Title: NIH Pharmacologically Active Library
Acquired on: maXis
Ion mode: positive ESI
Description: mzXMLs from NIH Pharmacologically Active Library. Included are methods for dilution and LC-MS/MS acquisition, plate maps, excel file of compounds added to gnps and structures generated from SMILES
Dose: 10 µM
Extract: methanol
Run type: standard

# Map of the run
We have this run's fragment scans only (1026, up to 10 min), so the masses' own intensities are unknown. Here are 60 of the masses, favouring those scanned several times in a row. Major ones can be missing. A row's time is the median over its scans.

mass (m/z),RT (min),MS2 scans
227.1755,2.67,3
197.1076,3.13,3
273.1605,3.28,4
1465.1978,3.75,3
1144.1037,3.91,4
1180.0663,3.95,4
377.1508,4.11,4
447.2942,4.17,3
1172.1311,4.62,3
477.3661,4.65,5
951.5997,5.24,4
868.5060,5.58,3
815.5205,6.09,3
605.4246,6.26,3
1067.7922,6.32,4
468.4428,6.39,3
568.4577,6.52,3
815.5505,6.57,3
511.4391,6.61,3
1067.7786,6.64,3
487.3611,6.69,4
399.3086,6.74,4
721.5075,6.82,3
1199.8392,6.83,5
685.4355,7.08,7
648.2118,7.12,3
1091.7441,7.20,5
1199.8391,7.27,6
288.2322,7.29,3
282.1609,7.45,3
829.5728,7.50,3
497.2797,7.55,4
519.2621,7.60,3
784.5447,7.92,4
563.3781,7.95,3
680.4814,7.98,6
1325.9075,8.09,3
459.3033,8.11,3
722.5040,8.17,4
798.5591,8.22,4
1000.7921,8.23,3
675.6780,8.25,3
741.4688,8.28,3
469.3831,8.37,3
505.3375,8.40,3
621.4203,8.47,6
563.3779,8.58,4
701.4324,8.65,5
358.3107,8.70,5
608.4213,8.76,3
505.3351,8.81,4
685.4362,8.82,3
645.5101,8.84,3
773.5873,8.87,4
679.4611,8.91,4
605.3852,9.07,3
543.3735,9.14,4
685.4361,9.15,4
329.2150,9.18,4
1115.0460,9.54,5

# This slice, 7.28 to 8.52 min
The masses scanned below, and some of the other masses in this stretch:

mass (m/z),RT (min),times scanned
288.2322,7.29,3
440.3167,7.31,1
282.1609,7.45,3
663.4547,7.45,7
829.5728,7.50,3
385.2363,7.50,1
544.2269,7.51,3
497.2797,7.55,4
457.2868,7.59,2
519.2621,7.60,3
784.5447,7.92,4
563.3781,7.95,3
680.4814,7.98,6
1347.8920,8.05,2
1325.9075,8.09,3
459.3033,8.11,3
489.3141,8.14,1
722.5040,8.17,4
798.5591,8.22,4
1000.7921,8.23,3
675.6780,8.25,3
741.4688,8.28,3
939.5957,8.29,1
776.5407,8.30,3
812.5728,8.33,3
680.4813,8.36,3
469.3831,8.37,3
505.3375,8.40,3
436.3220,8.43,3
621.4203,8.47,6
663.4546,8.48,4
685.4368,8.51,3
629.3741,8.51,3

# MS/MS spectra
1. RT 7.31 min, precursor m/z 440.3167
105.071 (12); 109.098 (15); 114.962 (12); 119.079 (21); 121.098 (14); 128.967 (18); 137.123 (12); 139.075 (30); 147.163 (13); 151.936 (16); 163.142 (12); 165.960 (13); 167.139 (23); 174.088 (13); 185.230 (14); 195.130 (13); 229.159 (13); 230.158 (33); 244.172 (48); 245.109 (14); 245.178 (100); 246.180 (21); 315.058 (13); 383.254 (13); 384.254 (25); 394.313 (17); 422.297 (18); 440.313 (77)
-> Tentative composition C28H42NO3+. Much of the strong signal is not assigned to this ion.

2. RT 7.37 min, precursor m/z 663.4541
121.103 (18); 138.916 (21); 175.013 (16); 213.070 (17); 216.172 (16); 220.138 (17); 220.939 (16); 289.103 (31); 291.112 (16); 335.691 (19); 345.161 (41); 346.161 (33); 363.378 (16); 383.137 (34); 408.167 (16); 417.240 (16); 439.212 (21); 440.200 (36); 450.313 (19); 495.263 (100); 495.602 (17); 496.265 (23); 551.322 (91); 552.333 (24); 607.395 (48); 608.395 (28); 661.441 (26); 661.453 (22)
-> Ion formula C42H64O4P+; adduct and structure open.
Chance of each structure for C42H63O4P [M+H]+:
- Tris(2,4-di-tert-butylphenyl)phosphate, CC(C)(C)c1ccc(OP(=O)(Oc2ccc(C(C)(C)C)cc2C(C)(C)C)Oc2ccc(C(C)(C)C)cc2C(C)(C)C)c(C(C)(C)C)c1: 21%
- tris(2,6-ditert-butylphenyl) phosphate, CC(C)(C)c1cccc(C(C)(C)C)c1OP(=O)(Oc1c(C(C)(C)C)cccc1C(C)(C)C)Oc1c(C(C)(C)C)cccc1C(C)(C)C: 5%
- none of these: 74%
Peaks:
- 121.103 = C9H13+
- 175.013 = C6H8O4P+
- 213.070 = C17H9+
- 289.103 = C23H13+
- 291.112 = C16H20O3P+
- 383.137 = C22H24O4P+
- 495.263 = C30H40O4P+
- 551.322 = C34H48O4P+
- 607.395 = C38H56O4P+ loss of C4H8

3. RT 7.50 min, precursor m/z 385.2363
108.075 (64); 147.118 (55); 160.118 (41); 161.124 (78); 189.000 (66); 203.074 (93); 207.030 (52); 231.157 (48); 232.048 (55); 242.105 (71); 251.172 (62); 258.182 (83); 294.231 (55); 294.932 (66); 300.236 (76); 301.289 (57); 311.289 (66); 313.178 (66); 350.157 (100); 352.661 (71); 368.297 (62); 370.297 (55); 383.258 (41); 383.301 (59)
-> Tentative composition C22H34NaO4+. This ion alone may not settle the call. Much of the strong signal is not assigned to this ion.

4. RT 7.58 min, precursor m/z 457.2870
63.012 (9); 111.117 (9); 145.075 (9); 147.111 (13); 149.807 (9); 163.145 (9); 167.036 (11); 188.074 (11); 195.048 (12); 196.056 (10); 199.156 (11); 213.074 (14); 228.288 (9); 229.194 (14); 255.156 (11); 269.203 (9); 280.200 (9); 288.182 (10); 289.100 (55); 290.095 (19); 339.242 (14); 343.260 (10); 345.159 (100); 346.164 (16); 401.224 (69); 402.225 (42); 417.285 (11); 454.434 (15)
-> Ion formula C28H42O3P+; adduct and structure open. This ion alone may not settle the call.
Peaks:
- 111.117 = C8H15+
- 229.194 = C17H25+
- 289.100 = C16H18O3P+
- 345.159 = C20H26O3P+
- 401.224 = C24H34O3P+ loss of C4H8

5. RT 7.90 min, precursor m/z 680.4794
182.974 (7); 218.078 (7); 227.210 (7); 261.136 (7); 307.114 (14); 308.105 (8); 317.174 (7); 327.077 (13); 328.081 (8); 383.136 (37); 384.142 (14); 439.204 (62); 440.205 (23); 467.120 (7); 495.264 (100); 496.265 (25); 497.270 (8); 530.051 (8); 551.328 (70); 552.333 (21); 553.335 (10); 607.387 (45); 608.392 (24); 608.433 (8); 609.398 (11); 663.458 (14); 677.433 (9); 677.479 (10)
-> Ion formula C42H67NO4P+; adduct and structure open.
Peaks:
- 307.114 = C23H15O+
- 383.136 = C22H24O4P+
- 439.204 = C26H32O4P+
- 495.264 = C30H40O4P+
- 551.328 = C34H48O4P+
- 607.387 = C38H56O4P+ loss of C4H11N
- 608.392 = C37H55NO4P+ loss of C5H12
- 609.398 = C38H58O4P+ loss of C4H9N
- 663.458 = C42H64O4P+ loss of NH3

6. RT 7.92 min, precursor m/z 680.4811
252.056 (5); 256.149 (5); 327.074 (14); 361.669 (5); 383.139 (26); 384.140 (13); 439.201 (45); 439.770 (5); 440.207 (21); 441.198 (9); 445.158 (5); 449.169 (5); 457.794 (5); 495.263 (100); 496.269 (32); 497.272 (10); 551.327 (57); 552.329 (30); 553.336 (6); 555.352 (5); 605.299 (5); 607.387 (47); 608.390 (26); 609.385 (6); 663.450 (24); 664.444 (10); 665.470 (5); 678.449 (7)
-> Ion formula C42H67NO4P+; adduct and structure open. Likely class: Organic phosphoric acids and derivatives.
Peaks:
- 327.074 = C18H16O4P+
- 383.139 = C22H24O4P+
- 439.201 = C26H32O4P+
- 495.263 = C30H40O4P+
- 551.327 = C34H48O4P+
- 553.336 = C34H50O4P+
- 555.352 = C34H52O4P+
- 607.387 = C38H56O4P+ loss of C4H11N
- 608.390 = C37H55NO4P+ loss of C5H12
- 663.450 = C42H64O4P+ loss of NH3
- 664.444 = C41H63NO4P+ loss of CH4

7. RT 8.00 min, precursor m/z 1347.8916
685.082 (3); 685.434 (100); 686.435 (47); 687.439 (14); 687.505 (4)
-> Ion formula C84H126NaO8P2+; adduct and structure open. This ion alone may not settle the call. Much of the strong signal is not assigned to this ion.

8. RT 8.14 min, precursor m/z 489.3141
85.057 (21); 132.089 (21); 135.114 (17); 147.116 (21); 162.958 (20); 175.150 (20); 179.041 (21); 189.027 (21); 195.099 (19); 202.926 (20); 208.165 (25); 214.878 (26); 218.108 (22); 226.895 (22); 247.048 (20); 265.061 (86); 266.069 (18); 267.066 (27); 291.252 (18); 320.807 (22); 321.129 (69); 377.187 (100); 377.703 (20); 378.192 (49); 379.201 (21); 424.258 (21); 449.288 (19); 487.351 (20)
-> Ion formula C29H46O4P+; adduct and structure open. This scan alone may not settle the call. Much of the strong signal is not assigned to this ion.

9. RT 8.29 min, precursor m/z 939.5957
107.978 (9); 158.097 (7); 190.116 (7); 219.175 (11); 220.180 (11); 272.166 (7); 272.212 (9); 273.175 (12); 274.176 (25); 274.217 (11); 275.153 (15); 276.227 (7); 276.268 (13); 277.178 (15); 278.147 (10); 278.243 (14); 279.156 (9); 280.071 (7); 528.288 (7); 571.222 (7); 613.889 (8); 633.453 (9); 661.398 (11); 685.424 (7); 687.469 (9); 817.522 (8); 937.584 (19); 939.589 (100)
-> Tentatively CC(C)(C)c1cc(CCC(=O)OCC(CO)(COC(=O)CCc2cc(C(C)(C)C)c(O)c(C(C)(C)C)c2)COC(=O)CCc2cc(C(C)(C)C)c(O)c(C(C)(C)C)c2)cc(C(C)(C)C)c1O (C56H84O10, [M+Na]+). This ion alone may not settle the call.
Peaks:
- 219.175 = C15H23O+
- 571.222 = C32H36NaO8+
- 687.469 = C46H64NaO3+

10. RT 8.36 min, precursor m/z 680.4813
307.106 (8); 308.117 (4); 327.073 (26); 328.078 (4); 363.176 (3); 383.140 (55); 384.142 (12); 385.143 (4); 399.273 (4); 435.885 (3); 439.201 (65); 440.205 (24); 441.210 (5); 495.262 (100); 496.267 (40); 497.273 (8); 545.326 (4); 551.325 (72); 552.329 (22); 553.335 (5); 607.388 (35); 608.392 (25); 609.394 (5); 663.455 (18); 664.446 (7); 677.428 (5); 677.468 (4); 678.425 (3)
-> Ion formula C42H67NO4P+; adduct and structure open. Likely class: Organic phosphoric acids and derivatives.
Peaks:
- 307.106 = C16H20O4P+
- 383.140 = C22H24O4P+
- 439.201 = C26H32O4P+
- 495.262 = C30H40O4P+
- 551.325 = C34H48O4P+
- 607.388 = C38H56O4P+ loss of C4H11N
- 608.392 = C37H55NO4P+ loss of C5H12
- 663.455 = C42H64O4P+ loss of NH3
- 664.446 = C41H63NO4P+ loss of CH4

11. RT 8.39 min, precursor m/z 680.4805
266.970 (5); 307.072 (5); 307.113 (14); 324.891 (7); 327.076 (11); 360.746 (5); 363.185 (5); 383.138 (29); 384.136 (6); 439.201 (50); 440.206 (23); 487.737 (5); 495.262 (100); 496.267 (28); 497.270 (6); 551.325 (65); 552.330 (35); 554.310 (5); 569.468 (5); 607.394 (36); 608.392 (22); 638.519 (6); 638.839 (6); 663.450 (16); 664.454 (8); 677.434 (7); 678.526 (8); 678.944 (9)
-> Ion formula C42H67NO4P+; adduct and structure open. Likely class: Organic phosphoric acids and derivatives.
Peaks:
- 307.113 = C23H15O+
- 383.138 = C22H24O4P+
- 384.136 = C21H23NO4P+
- 439.201 = C26H32O4P+
- 495.262 = C30H40O4P+
- 551.325 = C34H48O4P+
- 569.468 = C41H61O+
- 607.394 = C38H56O4P+ loss of C4H11N
- 608.392 = C37H55NO4P+ loss of C5H12
- 663.450 = C42H64O4P+ loss of NH3

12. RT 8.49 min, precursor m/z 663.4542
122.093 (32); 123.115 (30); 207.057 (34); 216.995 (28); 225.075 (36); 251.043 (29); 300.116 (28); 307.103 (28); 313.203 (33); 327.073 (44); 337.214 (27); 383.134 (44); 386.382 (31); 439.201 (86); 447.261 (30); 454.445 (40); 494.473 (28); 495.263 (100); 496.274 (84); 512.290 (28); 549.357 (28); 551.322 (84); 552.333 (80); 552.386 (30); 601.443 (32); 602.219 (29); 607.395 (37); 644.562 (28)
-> Ion formula C42H64O4P+; adduct and structure open. Likely class: Organic phosphoric acids and derivatives.
Chance of each structure for C42H63O4P [M+H]+:
- Tris(2,4-di-tert-butylphenyl)phosphate, CC(C)(C)c1ccc(OP(=O)(Oc2ccc(C(C)(C)C)cc2C(C)(C)C)Oc2ccc(C(C)(C)C)cc2C(C)(C)C)c(C(C)(C)C)c1: 31%
- tris(2,6-ditert-butylphenyl) phosphate, CC(C)(C)c1cccc(C(C)(C)C)c1OP(=O)(Oc1c(C(C)(C)C)cccc1C(C)(C)C)Oc1c(C(C)(C)C)cccc1C(C)(C)C: 4%
- tris(2,5-ditert-butylphenyl) phosphate, CC(C)(C)c1ccc(C(C)(C)C)c(OP(=O)(Oc2cc(C(C)(C)C)ccc2C(C)(C)C)Oc2cc(C(C)(C)C)ccc2C(C)(C)C)c1: 4%
- none of these: 61%
Peaks:
- 123.115 = C9H15+
- 251.043 = C12H12O4P+
- 439.201 = C26H32O4P+
- 447.261 = C26H40O4P+
- 495.263 = C30H40O4P+
- 551.322 = C34H48O4P+
- 607.395 = C38H56O4P+ loss of C4H8

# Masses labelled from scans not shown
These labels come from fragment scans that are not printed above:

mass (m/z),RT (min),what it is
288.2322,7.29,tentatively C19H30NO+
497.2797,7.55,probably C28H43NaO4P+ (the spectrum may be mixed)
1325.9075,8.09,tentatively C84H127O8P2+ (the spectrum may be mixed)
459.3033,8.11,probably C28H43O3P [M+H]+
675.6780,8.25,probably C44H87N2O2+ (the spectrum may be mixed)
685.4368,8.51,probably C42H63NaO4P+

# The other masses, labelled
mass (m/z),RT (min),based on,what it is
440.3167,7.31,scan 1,tentatively C28H42NO3+ (the spectrum may be mixed)
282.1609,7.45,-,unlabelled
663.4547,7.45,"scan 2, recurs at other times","C42H64O4P+ (perhaps background, or a peak's tail)"
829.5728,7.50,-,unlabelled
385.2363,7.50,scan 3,tentatively C22H34NaO4+ (the spectrum may be mixed)
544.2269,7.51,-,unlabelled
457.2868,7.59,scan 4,probably C28H42O3P+
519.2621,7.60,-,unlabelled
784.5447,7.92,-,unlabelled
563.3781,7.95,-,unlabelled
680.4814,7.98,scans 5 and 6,C42H67NO4P+
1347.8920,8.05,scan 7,probably C84H126NaO8P2+ (the spectrum may be mixed)
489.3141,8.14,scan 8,probably C29H46O4P+ (the spectrum may be mixed)
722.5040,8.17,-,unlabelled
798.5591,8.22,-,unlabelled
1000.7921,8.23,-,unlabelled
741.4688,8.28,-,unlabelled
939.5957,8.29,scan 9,"tentatively CC(C)(C)c1cc(CCC(=O)OCC(CO)(COC(=O)CCc2cc(C(C)(C)C)c(O)c(C(C)(C)C)c2)COC(=O)CCc2cc(C(C)(C)C)c(O)c(C(C)(C)C)c2)cc(C(C)(C)C)c1O, C56H84O10 [M+Na]+, usually a lab contaminant"
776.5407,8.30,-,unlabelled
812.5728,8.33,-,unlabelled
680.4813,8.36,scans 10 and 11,C42H67NO4P+
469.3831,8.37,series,"likely an ethoxylated polymer, in a series with steps of C2H4O"
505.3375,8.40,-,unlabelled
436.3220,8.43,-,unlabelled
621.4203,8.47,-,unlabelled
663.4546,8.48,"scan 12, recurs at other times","C42H64O4P+ (perhaps background, or a peak's tail)"
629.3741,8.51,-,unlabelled